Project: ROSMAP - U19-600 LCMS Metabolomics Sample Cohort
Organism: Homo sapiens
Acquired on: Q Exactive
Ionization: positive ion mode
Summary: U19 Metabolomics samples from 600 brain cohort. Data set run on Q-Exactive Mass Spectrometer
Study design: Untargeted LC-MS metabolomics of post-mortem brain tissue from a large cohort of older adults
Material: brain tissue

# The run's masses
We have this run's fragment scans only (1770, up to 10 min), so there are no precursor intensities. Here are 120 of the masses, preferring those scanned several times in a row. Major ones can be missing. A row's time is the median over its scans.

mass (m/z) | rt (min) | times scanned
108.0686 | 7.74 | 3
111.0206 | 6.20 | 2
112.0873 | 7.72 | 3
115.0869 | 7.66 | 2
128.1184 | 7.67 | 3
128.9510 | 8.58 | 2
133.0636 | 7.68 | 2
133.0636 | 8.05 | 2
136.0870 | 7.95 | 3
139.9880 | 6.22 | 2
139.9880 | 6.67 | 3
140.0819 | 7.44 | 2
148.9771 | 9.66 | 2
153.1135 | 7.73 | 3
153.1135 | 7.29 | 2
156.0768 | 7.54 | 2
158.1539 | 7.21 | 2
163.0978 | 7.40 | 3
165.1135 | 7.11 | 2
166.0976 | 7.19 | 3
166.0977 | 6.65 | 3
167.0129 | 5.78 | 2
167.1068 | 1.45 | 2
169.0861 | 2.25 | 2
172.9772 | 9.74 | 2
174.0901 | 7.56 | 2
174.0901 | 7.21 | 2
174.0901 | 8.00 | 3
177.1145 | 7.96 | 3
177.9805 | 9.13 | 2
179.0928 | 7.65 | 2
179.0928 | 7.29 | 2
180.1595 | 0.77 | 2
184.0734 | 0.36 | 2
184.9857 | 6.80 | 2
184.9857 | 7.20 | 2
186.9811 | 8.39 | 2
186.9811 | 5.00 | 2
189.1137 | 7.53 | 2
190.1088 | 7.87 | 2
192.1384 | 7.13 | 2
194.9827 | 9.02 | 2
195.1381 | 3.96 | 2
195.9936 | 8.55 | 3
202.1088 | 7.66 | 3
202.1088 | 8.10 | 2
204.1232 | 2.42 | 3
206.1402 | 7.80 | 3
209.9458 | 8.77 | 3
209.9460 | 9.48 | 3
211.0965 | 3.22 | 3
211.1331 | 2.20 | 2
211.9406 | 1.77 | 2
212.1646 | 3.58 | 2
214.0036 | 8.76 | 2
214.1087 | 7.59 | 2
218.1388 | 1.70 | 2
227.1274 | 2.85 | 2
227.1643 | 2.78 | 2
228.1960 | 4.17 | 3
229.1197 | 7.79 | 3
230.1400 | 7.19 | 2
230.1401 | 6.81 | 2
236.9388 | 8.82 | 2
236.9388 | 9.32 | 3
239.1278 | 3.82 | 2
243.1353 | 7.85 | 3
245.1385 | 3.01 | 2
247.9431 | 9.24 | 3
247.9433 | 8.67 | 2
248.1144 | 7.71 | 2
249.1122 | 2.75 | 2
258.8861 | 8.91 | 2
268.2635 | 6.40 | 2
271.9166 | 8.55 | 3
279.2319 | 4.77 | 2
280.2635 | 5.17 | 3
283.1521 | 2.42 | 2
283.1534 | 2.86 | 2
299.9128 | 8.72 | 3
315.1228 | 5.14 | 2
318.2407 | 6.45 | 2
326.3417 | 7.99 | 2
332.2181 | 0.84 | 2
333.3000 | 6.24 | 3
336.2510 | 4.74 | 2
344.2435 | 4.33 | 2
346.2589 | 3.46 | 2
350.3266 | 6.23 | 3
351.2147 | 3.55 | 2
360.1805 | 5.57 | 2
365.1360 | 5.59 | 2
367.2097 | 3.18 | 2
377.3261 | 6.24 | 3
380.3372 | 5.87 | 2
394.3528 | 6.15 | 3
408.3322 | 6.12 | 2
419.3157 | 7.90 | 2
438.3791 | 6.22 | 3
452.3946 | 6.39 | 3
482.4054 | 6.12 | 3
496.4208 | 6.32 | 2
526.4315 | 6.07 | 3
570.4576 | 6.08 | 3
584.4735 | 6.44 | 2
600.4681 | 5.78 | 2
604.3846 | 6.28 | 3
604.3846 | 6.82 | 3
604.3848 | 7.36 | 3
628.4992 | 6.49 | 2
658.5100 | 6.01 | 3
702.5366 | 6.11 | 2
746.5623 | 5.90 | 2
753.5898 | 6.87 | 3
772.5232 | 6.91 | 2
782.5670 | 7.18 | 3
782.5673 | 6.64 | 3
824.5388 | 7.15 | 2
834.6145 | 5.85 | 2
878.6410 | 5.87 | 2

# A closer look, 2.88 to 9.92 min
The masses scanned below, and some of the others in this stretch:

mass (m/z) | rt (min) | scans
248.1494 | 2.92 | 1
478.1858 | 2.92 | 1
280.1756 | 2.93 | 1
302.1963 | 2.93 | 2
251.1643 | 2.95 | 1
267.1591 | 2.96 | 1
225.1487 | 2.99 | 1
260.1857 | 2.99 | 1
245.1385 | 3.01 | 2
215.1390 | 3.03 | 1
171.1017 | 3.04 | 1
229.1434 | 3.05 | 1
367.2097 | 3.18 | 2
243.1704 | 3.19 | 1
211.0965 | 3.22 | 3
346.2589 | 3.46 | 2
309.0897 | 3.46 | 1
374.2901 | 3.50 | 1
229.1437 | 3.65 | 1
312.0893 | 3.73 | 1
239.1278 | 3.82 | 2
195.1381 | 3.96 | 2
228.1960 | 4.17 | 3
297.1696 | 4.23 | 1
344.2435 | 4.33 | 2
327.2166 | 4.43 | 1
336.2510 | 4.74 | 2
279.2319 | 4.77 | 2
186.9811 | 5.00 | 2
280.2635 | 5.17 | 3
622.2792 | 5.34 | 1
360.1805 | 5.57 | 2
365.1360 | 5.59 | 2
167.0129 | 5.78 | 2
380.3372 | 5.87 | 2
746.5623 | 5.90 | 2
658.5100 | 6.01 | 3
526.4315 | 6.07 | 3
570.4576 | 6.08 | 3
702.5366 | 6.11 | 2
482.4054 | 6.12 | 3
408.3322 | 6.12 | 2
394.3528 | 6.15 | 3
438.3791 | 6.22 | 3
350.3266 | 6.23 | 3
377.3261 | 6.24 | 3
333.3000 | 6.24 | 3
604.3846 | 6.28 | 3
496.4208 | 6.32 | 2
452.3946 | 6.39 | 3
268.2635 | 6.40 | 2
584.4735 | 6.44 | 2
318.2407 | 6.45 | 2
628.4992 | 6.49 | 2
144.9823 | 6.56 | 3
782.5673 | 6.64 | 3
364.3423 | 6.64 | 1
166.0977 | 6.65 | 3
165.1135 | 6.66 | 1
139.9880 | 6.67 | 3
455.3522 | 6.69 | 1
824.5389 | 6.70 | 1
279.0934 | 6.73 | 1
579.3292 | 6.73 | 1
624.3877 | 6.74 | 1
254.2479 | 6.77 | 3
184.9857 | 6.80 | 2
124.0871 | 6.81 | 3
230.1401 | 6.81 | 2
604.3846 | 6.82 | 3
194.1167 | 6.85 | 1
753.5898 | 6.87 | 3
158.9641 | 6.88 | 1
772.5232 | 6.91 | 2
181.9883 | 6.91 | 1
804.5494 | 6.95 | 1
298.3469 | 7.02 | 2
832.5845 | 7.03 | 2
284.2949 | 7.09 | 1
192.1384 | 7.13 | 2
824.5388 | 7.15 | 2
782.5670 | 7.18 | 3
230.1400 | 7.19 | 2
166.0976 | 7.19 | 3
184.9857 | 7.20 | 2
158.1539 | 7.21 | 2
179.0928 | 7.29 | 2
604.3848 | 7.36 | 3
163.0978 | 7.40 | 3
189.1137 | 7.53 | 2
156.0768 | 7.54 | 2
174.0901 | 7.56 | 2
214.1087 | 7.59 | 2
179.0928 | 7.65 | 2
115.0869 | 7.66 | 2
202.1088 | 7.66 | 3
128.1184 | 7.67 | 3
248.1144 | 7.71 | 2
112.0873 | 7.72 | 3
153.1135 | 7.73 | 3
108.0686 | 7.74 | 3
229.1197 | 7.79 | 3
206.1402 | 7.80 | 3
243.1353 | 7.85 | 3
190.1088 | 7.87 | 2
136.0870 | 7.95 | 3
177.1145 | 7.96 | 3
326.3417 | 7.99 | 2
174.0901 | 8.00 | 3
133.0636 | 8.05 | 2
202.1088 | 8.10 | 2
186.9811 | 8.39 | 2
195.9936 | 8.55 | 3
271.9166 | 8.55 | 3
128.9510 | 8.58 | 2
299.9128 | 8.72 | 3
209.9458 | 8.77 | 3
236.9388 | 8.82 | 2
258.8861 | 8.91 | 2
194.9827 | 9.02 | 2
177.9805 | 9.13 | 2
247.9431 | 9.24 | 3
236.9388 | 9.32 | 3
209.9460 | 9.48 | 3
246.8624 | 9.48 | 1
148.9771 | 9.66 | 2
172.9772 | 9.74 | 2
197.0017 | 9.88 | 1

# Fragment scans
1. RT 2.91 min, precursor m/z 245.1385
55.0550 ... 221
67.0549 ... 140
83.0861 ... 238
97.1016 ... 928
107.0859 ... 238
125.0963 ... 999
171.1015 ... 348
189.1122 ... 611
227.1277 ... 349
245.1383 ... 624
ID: Composition C12H21O5+; not identified further.
Peak assignments:
55.0550 = C4H7+ loss of C8H14O5
67.0549 = C5H7+ loss of C7H14O5
83.0861 = C6H11+ loss of C6H10O5
97.1016 = C7H13+ loss of C5H8O5
107.0859 = C8H11+ loss of C4H10O5
125.0963 = C8H13O+ loss of C4H8O4
171.1015 = C9H15O3+ loss of C3H6O2
189.1122 = C9H17O4+ loss of C3H4O
227.1277 = C12H19O4+ loss of H2O
245.1383 = C12H21O5+ precursor

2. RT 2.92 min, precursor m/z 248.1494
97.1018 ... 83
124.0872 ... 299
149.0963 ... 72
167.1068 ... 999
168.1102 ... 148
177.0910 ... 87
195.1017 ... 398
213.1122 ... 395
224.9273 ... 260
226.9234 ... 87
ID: Likely formula C11H18O5 ([M+NH4]+, ion C11H22NO5+).
Possible structures for C11H18O5 [M+NH4]+ (probability):
3-oxoundecanedioic acid, O=C(O)CCCCCCCC(=O)CC(=O)O (in silico): 7%
5-oxoundecanedioic acid, O=C(O)CCCCCC(=O)CCCC(=O)O: 4%
none of these: 89%
Peak assignments:
97.1018 = C7H13+ loss of C4H9NO5
149.0963 = C10H13O+
167.1068 = C10H15O2+
177.0910 = C11H13O2+
195.1017 = C11H15O3+ loss of 2 H2O + NH3
213.1122 = C11H17O4+ loss of H2O + NH3

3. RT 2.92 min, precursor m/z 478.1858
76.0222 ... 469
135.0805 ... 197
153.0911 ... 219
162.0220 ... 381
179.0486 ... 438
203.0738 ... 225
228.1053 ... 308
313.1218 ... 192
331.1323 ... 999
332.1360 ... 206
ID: Likely formula C19H31N3O9S ([M+H]+, ion C19H32N3O9S+). Likely class: Carboxylic acids and derivatives.
Possible structures for C19H31N3O9S [M+H]+ (probability):
CCCCCC(=O)C(CC(=O)O)SCC(NC(=O)CCC(N)C(=O)O)C(=O)NCC(=O)O (in silico): 5%
NC(CCC(=O)NC(CSC1CC(=O)OC1CCCCCO)C(=O)NCC(=O)O)C(=O)O (in silico): 4%
CCCCCC(=O)CC(SCC(NC(=O)CCC(N)C(=O)O)C(=O)NCC(=O)O)C(=O)O (in silico): 3%
none of these: 88%
Peak assignments:
76.0222 = C2H6NS+
135.0805 = C9H11O+
153.0911 = C9H13O2+
162.0220 = C5H8NO3S+
179.0486 = C5H11N2O3S+
203.0738 = C9H15O3S+
228.1053 = C11H18NO2S+
313.1218 = C14H21N2O4S+ loss of C5H11NO5
331.1323 = C14H23N2O5S+ loss of C5H9NO4

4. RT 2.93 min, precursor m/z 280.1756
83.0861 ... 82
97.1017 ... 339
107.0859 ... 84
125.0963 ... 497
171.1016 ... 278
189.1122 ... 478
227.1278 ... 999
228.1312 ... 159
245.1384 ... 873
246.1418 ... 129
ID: Likely formula C12H22O6 ([M+NH4]+, ion C12H26NO6+).
Peak assignments:
83.0861 = C6H11+ loss of C6H15NO6
97.1017 = C7H13+ loss of C5H13NO6
107.0859 = C8H11+
125.0963 = C8H13O+
171.1016 = C9H15O3+
189.1122 = C9H17O4+ loss of C3H9NO2
227.1278 = C12H19O4+ loss of 2 H2O + NH3
245.1384 = C12H21O5+ loss of H2O + NH3

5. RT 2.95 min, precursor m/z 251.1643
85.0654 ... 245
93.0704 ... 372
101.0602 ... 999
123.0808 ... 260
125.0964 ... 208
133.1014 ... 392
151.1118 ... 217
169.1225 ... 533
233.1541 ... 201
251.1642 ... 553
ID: Composition C15H23O3+; not identified further.
Peak assignments:
85.0654 = C5H9O+ loss of C10H14O2
93.0704 = C7H9+ loss of C8H14O3
101.0602 = C5H9O2+ loss of C10H14O
123.0808 = C8H11O+ loss of C7H12O2
125.0964 = C8H13O+ loss of C7H10O2
133.1014 = C10H13+ loss of C5H10O3
151.1118 = C10H15O+ loss of C5H8O2
169.1225 = C10H17O2+ loss of C5H6O
233.1541 = C15H21O2+ loss of H2O
251.1642 = C15H23O3+ precursor

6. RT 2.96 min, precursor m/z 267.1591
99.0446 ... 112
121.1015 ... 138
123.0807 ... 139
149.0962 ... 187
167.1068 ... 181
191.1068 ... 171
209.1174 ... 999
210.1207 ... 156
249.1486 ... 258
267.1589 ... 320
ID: Composition C15H23O4+; not identified further.
Peak assignments:
99.0446 = C5H7O2+ loss of C10H16O2
121.1015 = C9H13+ loss of C6H10O4
123.0807 = C8H11O+ loss of C7H12O3
149.0962 = C10H13O+ loss of C5H10O3
167.1068 = C10H15O2+ loss of C5H8O2
191.1068 = C12H15O2+ loss of C3H8O2
209.1174 = C12H17O3+ loss of C3H6O
249.1486 = C15H21O3+ loss of H2O
267.1589 = C15H23O4+ precursor

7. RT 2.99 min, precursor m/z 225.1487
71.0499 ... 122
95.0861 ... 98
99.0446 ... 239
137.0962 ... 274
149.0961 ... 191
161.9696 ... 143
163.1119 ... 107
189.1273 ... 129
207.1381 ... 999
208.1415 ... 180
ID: Composition C13H21O3+; not identified further.
Peak assignments:
71.0499 = C4H7O+ loss of C9H14O2
95.0861 = C7H11+ loss of C6H10O3
99.0446 = C5H7O2+ loss of C8H14O
137.0962 = C9H13O+ loss of C4H8O2
149.0961 = C10H13O+ loss of C3H8O2
163.1119 = C11H15O+ loss of C2H6O2
189.1273 = C13H17O+ loss of 2 H2O
207.1381 = C13H19O2+ loss of H2O

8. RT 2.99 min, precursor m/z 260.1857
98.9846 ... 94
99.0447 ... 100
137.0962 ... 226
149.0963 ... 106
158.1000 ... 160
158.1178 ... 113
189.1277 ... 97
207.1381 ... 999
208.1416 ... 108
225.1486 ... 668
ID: Likely formula C13H22O4 ([M+NH4]+, ion C13H26NO4+).
Possible structures for C13H22O4 [M+NH4]+ (probability):
CC(=O)CCC(=O)CCCCCCCC(=O)O (in silico): 15%
none of these: 85%
Peak assignments:
99.0447 = C5H7O2+ loss of C8H19NO2
137.0962 = C9H13O+
149.0963 = C10H13O+
158.1178 = C8H16NO2+ loss of C5H10O2
189.1277 = C13H17O+
207.1381 = C13H19O2+ loss of 2 H2O + NH3
225.1486 = C13H21O3+ loss of H2O + NH3

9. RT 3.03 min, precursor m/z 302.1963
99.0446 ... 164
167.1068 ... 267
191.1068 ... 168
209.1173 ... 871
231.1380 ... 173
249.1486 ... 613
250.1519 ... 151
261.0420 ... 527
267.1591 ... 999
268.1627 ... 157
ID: Likely formula C15H24O5 ([M+NH4]+, ion C15H28NO5+).
Peak assignments:
99.0446 = C5H7O2+
167.1068 = C10H15O2+ loss of C5H13NO3
191.1068 = C12H15O2+
209.1173 = C12H17O3+
231.1380 = C15H19O2+
249.1486 = C15H21O3+ loss of 2 H2O + NH3
267.1591 = C15H23O4+ loss of H2O + NH3

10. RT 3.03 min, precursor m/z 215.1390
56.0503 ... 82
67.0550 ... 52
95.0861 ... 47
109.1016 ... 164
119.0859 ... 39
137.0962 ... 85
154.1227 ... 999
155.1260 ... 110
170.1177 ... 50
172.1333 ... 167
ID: Likely formula C10H18N2O3 ([M+H]+, ion C10H19N2O3+).
Possible structures for C10H18N2O3 [M+H]+ (probability):
Dethiobiotin, CC1NC(=O)NC1CCCCCC(=O)O: 19%
2-[1-[(carbamoylamino)methyl]cyclohexyl]acetic acid, NC(=O)NCC1(CC(=O)O)CCCCC1: 4%
none of these: 77%
Peak assignments:
56.0503 = C3H6N+ loss of C7H13NO3
67.0550 = C5H7+ loss of C5H12N2O3
95.0861 = C7H11+ loss of C3H8N2O3
109.1016 = C8H13+ loss of C2H6N2O3
137.0962 = C9H13O+ loss of CH6N2O2
154.1227 = C9H16NO+ loss of CH3NO2
170.1177 = C9H16NO2+ loss of CH3NO
172.1333 = C9H18NO2+ loss of HNCO

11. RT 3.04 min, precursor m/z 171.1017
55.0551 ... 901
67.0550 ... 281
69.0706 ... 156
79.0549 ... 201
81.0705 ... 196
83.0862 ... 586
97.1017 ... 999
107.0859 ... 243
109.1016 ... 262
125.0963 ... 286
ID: Composition C9H15O3+; not identified further. Likely class: Lactones.
Peak assignments:
55.0551 = C4H7+ loss of C5H8O3
67.0550 = C5H7+ loss of C4H8O3
69.0706 = C5H9+ loss of C4H6O3
79.0549 = C6H7+ loss of C3H8O3
81.0705 = C6H9+ loss of C3H6O3
83.0862 = C6H11+ loss of C3H4O3
97.1017 = C7H13+ loss of C2H2O3
107.0859 = C8H11+ loss of CH2O2 + H2O
109.1016 = C8H13+ loss of CH2O3
125.0963 = C8H13O+ loss of CH2O2

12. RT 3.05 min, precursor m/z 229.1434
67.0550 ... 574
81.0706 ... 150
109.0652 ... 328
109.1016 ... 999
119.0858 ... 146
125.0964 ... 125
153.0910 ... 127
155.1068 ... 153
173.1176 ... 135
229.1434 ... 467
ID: Likely formula C12H20O4 ([M+H]+, ion C12H21O4+).
Peak assignments:
67.0550 = C5H7+ loss of C7H14O4
81.0706 = C6H9+ loss of C6H12O4
109.0652 = C7H9O+ loss of C5H12O3
109.1016 = C8H13+ loss of C4H8O4
119.0858 = C9H11+
125.0964 = C8H13O+ loss of C4H8O3
153.0910 = C9H13O2+ loss of C3H8O2
155.1068 = C9H15O2+ loss of C3H6O2
173.1176 = C9H17O3+ loss of C3H4O
229.1434 = C12H21O4+ precursor

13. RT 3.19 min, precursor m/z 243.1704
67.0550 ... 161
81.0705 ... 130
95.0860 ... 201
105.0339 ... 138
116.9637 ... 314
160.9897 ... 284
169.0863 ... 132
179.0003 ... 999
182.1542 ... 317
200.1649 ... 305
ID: Composition C12H23N2O3+; not identified further. A better scan would help confirm this. Much of the strong signal is not assigned to this ion.

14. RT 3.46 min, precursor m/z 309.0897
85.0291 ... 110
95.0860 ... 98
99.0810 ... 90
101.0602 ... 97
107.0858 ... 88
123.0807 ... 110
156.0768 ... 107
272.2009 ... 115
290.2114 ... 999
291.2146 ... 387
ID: Fragments with one fitting formula: 123.0807 C8H11O+, 107.0858 C8H11+, 101.0602 C5H9O2+, 99.0810 C6H11O+, 95.0860 C7H11+, 85.0291 C4H5O2+. No formula scored well. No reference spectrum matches.

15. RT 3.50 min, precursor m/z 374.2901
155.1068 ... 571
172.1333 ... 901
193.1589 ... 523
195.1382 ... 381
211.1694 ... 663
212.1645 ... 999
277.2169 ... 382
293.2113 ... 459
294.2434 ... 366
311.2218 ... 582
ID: Best ion formula, uncertain: C20H40NO5+.
Peak assignments:
155.1068 = C9H15O2+
172.1333 = C9H18NO2+
193.1589 = C13H21O+
195.1382 = C12H19O2+
211.1694 = C13H23O2+ loss of C7H17NO3
212.1645 = C12H22NO2+ loss of C8H18O3
277.2169 = C18H29O2+
293.2113 = C18H29O3+
294.2434 = C18H32NO2+
311.2218 = C18H31O4+

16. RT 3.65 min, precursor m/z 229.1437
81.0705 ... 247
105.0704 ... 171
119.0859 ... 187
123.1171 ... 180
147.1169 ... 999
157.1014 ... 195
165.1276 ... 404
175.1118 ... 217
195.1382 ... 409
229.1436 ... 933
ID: Level 3: C12H20O4 | [M+H]+ | FA 12:2;O2 or isomer. Belongs to fatty acid.
Peak assignments:
81.0705 = C6H9+ loss of C6H12O4
105.0704 = C8H9+
119.0859 = C9H11+
123.1171 = C9H15+ loss of C3H6O4
147.1169 = C11H15+
157.1014 = C12H13+
165.1276 = C11H17O+ loss of CH2O2 + H2O
175.1118 = C12H15O+ loss of 3 H2O
229.1436 = C12H21O4+ precursor

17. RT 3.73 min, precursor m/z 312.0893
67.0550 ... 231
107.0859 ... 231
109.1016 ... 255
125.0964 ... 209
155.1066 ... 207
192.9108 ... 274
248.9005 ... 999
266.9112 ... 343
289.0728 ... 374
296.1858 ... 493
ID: Fragments with one fitting formula: 125.0964 C8H13O+, 109.1016 C8H13+, 107.0859 C8H11+. No formula scored well. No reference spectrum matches.

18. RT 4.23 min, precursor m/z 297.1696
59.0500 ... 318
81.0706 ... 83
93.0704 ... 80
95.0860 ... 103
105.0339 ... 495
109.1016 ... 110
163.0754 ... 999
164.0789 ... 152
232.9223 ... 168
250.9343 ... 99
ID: Likely formula C16H24O5 ([M+H]+, ion C16H25O5+). Likely class: Benzene and substituted derivatives.
Possible structures for C16H24O5 [M+H]+ (probability):
CC(CO)OCC(C)OCC(C)OC(=O)c1ccccc1: 18%
2-[2-(2-hydroxypropoxy)propoxy]propyl benzoate, CC(O)COC(C)COC(C)COC(=O)c1ccccc1: 5%
none of these: 77%
Peak assignments:
59.0500 = C3H7O+
81.0706 = C6H9+
93.0704 = C7H9+
95.0860 = C7H11+
105.0339 = C7H5O+ loss of C9H20O4
109.1016 = C8H13+ loss of C8H12O5
163.0754 = C10H11O2+ loss of C6H14O3

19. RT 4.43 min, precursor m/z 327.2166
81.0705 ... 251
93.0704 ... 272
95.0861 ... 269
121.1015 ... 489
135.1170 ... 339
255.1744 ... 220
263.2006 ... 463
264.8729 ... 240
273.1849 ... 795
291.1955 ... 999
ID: Likely formula C18H30O5 ([M+H]+, ion C18H31O5+).
Peak assignments:
81.0705 = C6H9+
93.0704 = C7H9+
95.0861 = C7H11+
121.1015 = C9H13+
135.1170 = C10H15+ loss of C8H16O5
255.1744 = C18H23O+
263.2006 = C17H27O2+ loss of CH2O2 + H2O
273.1849 = C18H25O2+ loss of 3 H2O
291.1955 = C18H27O3+ loss of 2 H2O

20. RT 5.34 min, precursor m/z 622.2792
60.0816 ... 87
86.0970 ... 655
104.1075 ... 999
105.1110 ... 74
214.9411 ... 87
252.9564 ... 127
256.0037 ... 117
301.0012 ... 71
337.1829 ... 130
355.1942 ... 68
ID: Fragments with one fitting formula: 104.1075 C5H14NO+, 86.0970 C5H12N+. No formula scored well. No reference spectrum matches.

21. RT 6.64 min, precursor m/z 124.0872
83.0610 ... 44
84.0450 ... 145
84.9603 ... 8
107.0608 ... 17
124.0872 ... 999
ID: Best ion formula, uncertain: C6H10N3+.

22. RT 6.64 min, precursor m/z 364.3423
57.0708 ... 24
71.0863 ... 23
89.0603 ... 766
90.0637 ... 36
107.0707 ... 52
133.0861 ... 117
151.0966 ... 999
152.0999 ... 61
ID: [M+NH4]+ of C20H42O4; a weak lead is 2-[2-(2-tetradecoxyethoxy)ethoxy]ethanol, CCCCCCCCCCCCCCOCCOCCOCCO or something close to it. Likely class: Organooxygen compounds.
Peak assignments:
107.0707 = C4H11O3+
151.0966 = C6H15O4+

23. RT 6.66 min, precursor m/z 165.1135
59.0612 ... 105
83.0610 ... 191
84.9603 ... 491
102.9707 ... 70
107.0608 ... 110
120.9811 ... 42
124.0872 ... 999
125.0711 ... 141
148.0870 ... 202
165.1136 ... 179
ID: Composition C8H13N4+; not identified further. A better scan would help confirm this.
Peak assignments:
59.0612 = C2H7N2+ loss of C6H6N2
83.0610 = C4H7N2+ loss of C4H6N2
107.0608 = C6H7N2+ loss of C2H6N2
124.0872 = C6H10N3+ loss of C2H3N
148.0870 = C8H10N3+ loss of NH3
165.1136 = C8H13N4+ precursor

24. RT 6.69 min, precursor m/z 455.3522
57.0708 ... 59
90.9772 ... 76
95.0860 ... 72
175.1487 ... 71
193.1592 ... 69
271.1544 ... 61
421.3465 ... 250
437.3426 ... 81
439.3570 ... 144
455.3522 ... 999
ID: Composition C30H47O3+; not identified further.

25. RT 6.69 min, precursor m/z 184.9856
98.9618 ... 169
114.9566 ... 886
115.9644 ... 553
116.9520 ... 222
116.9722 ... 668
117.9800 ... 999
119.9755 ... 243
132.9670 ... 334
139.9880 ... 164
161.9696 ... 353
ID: Likely inorganic or metal-containing ion.

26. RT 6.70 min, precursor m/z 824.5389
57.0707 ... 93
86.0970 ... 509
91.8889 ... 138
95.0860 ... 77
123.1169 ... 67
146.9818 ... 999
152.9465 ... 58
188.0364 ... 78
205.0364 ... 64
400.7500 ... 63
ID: Fragments with one fitting formula: 123.1169 C9H15+, 95.0860 C7H11+, 86.0970 C5H12N+. No formula scored well. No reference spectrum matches.

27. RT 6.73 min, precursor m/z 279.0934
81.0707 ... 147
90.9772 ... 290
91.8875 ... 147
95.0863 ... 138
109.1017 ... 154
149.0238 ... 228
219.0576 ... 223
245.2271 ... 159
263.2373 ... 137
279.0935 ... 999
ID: Best ion formula, uncertain: C18H16OP+. A better scan would help confirm this.

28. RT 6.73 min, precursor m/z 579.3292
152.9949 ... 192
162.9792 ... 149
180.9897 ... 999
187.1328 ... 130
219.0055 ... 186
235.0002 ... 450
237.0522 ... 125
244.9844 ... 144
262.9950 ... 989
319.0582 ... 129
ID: Likely formula C28H51O10P ([M+H]+, ion C28H52O10P+).
Possible structures for C28H51O10P [M+H]+ (probability):
CCCCOC(=O)CC(C(=O)OCCCC)P(=O)(OCCCC)C(CC(=O)OCCCC)C(=O)OCCCC (in silico): 18%
none of these: 82%
Peak assignments:
152.9949 = C3H6O5P+
162.9792 = C4H4O5P+
180.9897 = C4H6O6P+
187.1328 = C10H19O3+
219.0055 = C7H8O6P+
235.0002 = C7H8O7P+
237.0522 = C8H14O6P+
244.9844 = C8H6O7P+
262.9950 = C8H8O8P+

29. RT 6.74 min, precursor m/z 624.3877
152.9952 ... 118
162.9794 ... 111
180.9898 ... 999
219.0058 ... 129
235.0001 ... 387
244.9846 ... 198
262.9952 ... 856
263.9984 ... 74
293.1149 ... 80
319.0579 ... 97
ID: Best ion formula, uncertain: C30H59NO10P+.
Peak assignments:
152.9952 = C3H6O5P+
162.9794 = C4H4O5P+
180.9898 = C4H6O6P+
219.0058 = C7H8O6P+
235.0001 = C7H8O7P+
244.9846 = C8H6O7P+
262.9952 = C8H8O8P+
293.1149 = C12H22O6P+
319.0579 = C12H16O8P+

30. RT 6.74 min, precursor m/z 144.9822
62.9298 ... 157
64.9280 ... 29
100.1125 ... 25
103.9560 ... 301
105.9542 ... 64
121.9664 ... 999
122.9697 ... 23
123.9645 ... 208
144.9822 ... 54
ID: Likely inorganic or metal-containing ion.

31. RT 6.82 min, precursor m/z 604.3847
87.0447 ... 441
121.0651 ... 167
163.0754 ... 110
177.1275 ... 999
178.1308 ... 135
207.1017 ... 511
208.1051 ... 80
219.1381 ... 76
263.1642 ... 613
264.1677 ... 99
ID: [M+NH4]+ of C34H50O8, probably Cc1cc(CCC(=O)OCCOCCOCCOC(=O)CCc2cc(C)c(O)c(C(C)(C)C)c2)cc(C(C)(C)C)c1O. Likely class: Benzene and substituted derivatives.
Possible structures for C34H50O8 [M+NH4]+ (probability):
Cc1cc(CCC(=O)OCCOCCOCCOC(=O)CCc2cc(C)c(O)c(C(C)(C)C)c2)cc(C(C)(C)C)c1O: 85%
none of these: 15%
Peak assignments:
87.0447 = C4H7O2+
121.0651 = C8H9O+
163.0754 = C10H11O2+
177.1275 = C12H17O+
207.1017 = C12H15O3+
219.1381 = C14H19O2+
263.1642 = C16H23O3+

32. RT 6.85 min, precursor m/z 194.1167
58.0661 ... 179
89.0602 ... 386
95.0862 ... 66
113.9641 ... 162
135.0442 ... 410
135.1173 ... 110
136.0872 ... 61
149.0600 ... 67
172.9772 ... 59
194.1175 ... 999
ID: Likely formula C11H15NO2 ([M+H]+, ion C11H16NO2+).
Peak assignments:
58.0661 = C3H8N+ loss of C8H8O2
95.0862 = C7H11+ loss of C4H5NO2
135.0442 = C8H7O2+ loss of C3H9N
135.1173 = C10H15+ loss of CHNO2
149.0600 = C9H9O2+ loss of C2H7N
194.1175 = C11H16NO2+ precursor

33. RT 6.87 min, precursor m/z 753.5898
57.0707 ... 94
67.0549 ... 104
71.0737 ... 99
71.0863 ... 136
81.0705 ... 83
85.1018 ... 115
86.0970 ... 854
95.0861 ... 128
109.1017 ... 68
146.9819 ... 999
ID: A weak lead: SM 36:1;O2, C41H83N2O6P, [M+Na]+.
Peak assignments:
57.0707 = C4H9+
67.0549 = C5H7+
71.0863 = C5H11+
81.0705 = C6H9+
85.1018 = C6H13+
86.0970 = C5H12N+
95.0861 = C7H11+
109.1017 = C8H13+
146.9819 = C2H5NaO4P+

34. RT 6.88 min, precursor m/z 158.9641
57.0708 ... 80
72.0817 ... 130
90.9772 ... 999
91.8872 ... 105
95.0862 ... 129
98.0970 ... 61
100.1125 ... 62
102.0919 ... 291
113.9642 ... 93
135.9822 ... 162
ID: Likely salt cluster ion. A better scan would help confirm this.

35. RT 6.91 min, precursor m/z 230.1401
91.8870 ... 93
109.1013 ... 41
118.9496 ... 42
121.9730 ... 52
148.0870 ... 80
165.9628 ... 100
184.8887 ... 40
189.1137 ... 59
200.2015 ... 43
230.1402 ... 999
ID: Best ion formula, uncertain: C12H16N5+. A better scan would help confirm this.

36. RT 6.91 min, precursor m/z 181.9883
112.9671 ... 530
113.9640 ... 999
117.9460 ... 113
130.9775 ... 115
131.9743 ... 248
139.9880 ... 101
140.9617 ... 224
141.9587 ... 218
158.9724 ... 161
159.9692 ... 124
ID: Likely inorganic or metal-containing ion.

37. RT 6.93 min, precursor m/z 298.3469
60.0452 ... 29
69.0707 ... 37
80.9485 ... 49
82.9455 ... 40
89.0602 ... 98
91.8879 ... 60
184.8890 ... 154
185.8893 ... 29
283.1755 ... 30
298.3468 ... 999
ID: Composition C20H44N+; not identified further.

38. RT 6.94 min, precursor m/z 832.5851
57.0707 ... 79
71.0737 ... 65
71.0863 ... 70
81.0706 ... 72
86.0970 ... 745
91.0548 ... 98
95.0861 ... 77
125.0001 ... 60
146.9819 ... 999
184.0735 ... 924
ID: Best ion formula, uncertain: C46H84NNaO8P+. Likely class: Glycerophospholipids.
Peak assignments:
57.0707 = C4H9+
71.0863 = C5H11+
81.0706 = C6H9+
86.0970 = C5H12N+
91.0548 = C7H7+
95.0861 = C7H11+
146.9819 = C2H5NaO4P+

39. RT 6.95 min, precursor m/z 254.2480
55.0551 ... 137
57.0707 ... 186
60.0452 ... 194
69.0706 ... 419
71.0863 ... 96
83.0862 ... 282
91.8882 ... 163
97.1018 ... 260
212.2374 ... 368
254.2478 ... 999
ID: Likely formula C16H31NO ([M+H]+, ion C16H32NO+).
Peak assignments:
55.0551 = C4H7+ loss of C12H25NO
57.0707 = C4H9+ loss of C12H23NO
60.0452 = C2H6NO+ loss of C14H26
69.0706 = C5H9+ loss of C11H23NO
71.0863 = C5H11+ loss of C11H21NO
83.0862 = C6H11+ loss of C10H21NO
97.1018 = C7H13+ loss of C9H19NO
212.2374 = C14H30N+ loss of C2H2O
254.2478 = C16H32NO+ precursor

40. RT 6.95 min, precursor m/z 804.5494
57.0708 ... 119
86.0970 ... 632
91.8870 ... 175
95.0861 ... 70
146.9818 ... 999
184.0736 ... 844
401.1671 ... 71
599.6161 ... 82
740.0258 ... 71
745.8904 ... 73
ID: Probably PC 36:4, C44H80NO8P, as [M+Na]+.
Peak assignments:
57.0708 = C4H9+
86.0970 = C5H12N+
95.0861 = C7H11+
146.9818 = C2H5NaO4P+

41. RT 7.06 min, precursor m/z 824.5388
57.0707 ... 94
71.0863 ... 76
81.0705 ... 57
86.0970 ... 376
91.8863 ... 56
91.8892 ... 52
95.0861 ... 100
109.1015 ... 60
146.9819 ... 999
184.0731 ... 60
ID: Fragments with one fitting formula: 109.1015 C8H13+, 95.0861 C7H11+, 86.0970 C5H12N+, 81.0705 C6H9+. No formula scored well. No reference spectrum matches.

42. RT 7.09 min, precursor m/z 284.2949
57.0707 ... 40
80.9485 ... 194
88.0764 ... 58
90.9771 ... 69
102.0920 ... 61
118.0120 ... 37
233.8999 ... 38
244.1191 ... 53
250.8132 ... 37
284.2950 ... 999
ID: Likely formula C18H37NO ([M+H]+, ion C18H38NO+).

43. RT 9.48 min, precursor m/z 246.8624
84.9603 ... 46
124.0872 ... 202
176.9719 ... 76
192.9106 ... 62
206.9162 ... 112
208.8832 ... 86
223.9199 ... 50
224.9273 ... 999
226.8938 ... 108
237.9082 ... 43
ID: Likely inorganic or metal-containing ion.

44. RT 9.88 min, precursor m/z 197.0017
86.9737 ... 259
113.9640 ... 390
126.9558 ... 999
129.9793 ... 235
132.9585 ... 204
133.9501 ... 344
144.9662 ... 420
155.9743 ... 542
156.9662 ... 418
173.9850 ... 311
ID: Likely inorganic or metal-containing ion.

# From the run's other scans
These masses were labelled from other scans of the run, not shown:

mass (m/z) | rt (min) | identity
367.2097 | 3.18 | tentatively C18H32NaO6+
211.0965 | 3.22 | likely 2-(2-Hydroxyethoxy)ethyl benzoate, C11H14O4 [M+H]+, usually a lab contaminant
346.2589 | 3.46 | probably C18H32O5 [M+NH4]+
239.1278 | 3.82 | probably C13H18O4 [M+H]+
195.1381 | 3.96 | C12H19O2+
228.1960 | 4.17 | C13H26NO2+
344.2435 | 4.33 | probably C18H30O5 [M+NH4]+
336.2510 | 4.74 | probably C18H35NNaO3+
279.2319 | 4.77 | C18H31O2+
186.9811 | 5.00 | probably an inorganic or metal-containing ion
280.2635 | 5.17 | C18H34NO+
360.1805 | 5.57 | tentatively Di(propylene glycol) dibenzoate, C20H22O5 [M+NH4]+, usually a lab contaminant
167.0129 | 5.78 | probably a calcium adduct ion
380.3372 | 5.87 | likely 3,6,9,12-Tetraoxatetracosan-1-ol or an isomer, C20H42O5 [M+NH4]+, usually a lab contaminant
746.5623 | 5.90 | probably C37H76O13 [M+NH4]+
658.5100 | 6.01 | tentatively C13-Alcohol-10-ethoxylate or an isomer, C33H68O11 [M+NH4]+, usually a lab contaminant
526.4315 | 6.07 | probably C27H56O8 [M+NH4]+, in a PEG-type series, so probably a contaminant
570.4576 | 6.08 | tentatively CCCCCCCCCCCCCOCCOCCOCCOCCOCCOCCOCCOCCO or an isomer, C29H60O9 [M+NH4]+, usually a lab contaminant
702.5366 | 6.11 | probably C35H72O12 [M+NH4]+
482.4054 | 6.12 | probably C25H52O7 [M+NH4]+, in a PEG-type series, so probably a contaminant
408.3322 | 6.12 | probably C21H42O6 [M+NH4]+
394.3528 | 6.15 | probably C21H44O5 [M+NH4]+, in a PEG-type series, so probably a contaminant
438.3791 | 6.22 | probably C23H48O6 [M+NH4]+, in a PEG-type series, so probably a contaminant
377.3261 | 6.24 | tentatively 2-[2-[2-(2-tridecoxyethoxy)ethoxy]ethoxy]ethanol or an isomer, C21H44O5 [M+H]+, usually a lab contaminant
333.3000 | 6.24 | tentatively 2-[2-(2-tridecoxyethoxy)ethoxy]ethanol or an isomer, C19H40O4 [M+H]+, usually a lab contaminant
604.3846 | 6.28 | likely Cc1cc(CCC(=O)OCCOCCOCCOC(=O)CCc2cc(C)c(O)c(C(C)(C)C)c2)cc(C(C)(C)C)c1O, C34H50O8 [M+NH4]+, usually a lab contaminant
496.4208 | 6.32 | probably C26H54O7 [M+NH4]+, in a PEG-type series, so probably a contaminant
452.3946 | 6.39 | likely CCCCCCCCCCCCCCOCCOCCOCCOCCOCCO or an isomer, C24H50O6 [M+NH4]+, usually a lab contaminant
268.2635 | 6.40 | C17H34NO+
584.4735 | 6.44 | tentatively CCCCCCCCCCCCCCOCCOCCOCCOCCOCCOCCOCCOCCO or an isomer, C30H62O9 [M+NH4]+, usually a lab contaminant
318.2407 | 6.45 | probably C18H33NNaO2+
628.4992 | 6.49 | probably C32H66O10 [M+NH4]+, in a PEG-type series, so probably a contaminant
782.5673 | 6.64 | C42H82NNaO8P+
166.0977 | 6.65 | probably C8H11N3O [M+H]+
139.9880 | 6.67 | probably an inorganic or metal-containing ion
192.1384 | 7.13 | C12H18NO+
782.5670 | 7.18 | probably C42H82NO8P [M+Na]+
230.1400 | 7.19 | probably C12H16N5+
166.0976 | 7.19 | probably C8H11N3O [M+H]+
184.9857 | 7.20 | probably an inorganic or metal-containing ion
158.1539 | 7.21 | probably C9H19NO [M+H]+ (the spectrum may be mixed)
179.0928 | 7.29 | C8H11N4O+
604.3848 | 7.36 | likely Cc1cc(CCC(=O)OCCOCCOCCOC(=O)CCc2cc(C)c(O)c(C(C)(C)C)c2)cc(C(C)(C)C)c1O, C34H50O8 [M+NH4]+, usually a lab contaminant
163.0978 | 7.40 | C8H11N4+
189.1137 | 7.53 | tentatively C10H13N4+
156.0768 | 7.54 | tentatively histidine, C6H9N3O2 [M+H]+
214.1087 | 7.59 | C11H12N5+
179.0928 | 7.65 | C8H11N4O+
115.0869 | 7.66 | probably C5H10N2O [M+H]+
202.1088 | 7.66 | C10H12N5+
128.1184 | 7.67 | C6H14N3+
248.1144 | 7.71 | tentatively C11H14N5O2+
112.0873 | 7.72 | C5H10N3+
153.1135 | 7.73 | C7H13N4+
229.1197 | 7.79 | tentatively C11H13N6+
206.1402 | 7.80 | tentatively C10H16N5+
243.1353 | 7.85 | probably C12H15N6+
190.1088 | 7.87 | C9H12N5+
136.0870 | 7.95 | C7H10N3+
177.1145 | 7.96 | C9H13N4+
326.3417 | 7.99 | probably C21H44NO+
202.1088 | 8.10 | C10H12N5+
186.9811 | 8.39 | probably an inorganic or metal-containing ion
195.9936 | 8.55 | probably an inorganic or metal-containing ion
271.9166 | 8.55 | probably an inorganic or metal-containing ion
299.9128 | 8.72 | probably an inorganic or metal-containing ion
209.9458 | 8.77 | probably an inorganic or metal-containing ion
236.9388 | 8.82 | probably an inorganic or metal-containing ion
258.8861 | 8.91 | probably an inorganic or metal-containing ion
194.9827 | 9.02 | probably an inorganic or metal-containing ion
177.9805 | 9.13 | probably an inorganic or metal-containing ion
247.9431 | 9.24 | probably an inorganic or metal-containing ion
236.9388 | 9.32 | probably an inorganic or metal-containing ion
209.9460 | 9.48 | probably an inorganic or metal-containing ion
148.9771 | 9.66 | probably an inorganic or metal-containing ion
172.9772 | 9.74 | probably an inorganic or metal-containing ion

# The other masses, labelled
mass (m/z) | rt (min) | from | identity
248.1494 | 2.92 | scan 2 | probably C11H18O5 [M+NH4]+
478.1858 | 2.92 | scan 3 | probably C19H31N3O9S [M+H]+
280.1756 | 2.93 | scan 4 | probably C12H22O6 [M+NH4]+
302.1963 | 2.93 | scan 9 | probably C15H24O5 [M+NH4]+
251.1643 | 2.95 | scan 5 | C15H23O3+
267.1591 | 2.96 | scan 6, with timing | probably [M+H-H2O]+ of the molecule that gives 302.1963 (C15H24O5)
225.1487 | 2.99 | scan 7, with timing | probably [M+H-H2O]+ of the molecule that gives 260.1857 (C13H22O4)
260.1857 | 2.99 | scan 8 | probably C13H22O4 [M+NH4]+
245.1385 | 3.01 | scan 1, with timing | probably [M+H-H2O]+ of the molecule that gives 280.1756 (C12H22O6)
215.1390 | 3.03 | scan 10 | probably C10H18N2O3 [M+H]+
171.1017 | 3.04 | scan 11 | C9H15O3+
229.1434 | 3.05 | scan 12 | probably C12H20O4 [M+H]+
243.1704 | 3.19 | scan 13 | probably C12H23N2O3+ (the spectrum may be mixed)
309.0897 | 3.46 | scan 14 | unknown
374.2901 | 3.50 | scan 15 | tentatively C20H40NO5+
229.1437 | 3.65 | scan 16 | tentatively FA 12:2;O2 or an isomer, C12H20O4 [M+H]+
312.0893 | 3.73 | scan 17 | unknown
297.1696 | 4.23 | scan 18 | probably C16H24O5 [M+H]+
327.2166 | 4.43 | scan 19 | probably C18H30O5 [M+H]+
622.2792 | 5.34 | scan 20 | unknown
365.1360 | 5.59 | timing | probably [M+Na]+ of the molecule that gives 360.1805 (tentatively Di(propylene glycol) dibenzoate), usually a lab contaminant
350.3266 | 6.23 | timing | probably [M+NH4]+ of the molecule that gives 333.3000 (tentatively 2-[2-(2-tridecoxyethoxy)ethoxy]ethanol or an isomer), usually a lab contaminant
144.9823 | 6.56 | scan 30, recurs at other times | probably an inorganic or metal-containing ion (perhaps background, or a peak's tail)
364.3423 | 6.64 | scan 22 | tentatively 2-[2-(2-tetradecoxyethoxy)ethoxy]ethanol or an isomer, C20H42O4 [M+NH4]+, usually a lab contaminant
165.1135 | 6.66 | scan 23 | probably C8H13N4+
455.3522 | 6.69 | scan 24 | probably C30H47O3+
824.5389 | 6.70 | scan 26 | unknown
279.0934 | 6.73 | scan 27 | tentatively C18H16OP+
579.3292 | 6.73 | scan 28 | probably C28H51O10P [M+H]+
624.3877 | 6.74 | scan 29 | tentatively C30H59NO10P+
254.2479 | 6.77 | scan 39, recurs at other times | probably C16H31NO [M+H]+ (perhaps background, or a peak's tail)
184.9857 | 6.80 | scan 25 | probably an inorganic or metal-containing ion
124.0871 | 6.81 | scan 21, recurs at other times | tentatively C6H10N3+ (perhaps background, or a peak's tail)
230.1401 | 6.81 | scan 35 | tentatively C12H16N5+
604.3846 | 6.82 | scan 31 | likely Cc1cc(CCC(=O)OCCOCCOCCOC(=O)CCc2cc(C)c(O)c(C(C)(C)C)c2)cc(C(C)(C)C)c1O, C34H50O8 [M+NH4]+, usually a lab contaminant
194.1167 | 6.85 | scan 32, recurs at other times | probably C11H15NO2 [M+H]+ (perhaps background, or a peak's tail)
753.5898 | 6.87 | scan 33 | tentatively SM 36:1;O2, C41H83N2O6P [M+Na]+
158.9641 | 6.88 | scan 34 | probably a salt cluster ion
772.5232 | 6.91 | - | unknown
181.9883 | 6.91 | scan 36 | probably an inorganic or metal-containing ion
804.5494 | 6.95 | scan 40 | likely PC 36:4, C44H80NO8P [M+Na]+
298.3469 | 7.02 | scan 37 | probably C20H44N+
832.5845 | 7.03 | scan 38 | tentatively C46H84NNaO8P+
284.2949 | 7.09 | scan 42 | probably C18H37NO [M+H]+
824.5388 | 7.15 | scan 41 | unknown
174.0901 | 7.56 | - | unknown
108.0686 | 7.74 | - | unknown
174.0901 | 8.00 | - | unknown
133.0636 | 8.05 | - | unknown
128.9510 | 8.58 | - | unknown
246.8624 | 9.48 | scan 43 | probably an inorganic or metal-containing ion
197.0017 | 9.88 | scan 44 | probably an inorganic or metal-containing ion

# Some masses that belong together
- At 2.93 min, 2 masses probably come from one molecule, C12H22O6: 280.1756 [M+NH4]+ and 245.1385 [M+H-H2O]+.
- At 2.93 min, 2 masses probably come from one molecule, C15H24O5: 302.1963 [M+NH4]+ and 267.1591 [M+H-H2O]+.
- At 2.99 min, 2 masses probably come from one molecule, C13H22O4: 260.1857 [M+NH4]+ and 225.1487 [M+H-H2O]+.
- At 5.57 min, 2 masses probably come from one molecule, tentatively Di(propylene glycol) dibenzoate (C20H22O5), usually a lab contaminant: 360.1805 [M+NH4]+ and 365.1360 [M+Na]+.
- At 6.24 min, 2 masses probably come from one molecule, tentatively 2-[2-(2-tridecoxyethoxy)ethoxy]ethanol or an isomer (C19H40O4), usually a lab contaminant: 333.3000 [M+H]+ and 350.3266 [M+NH4]+.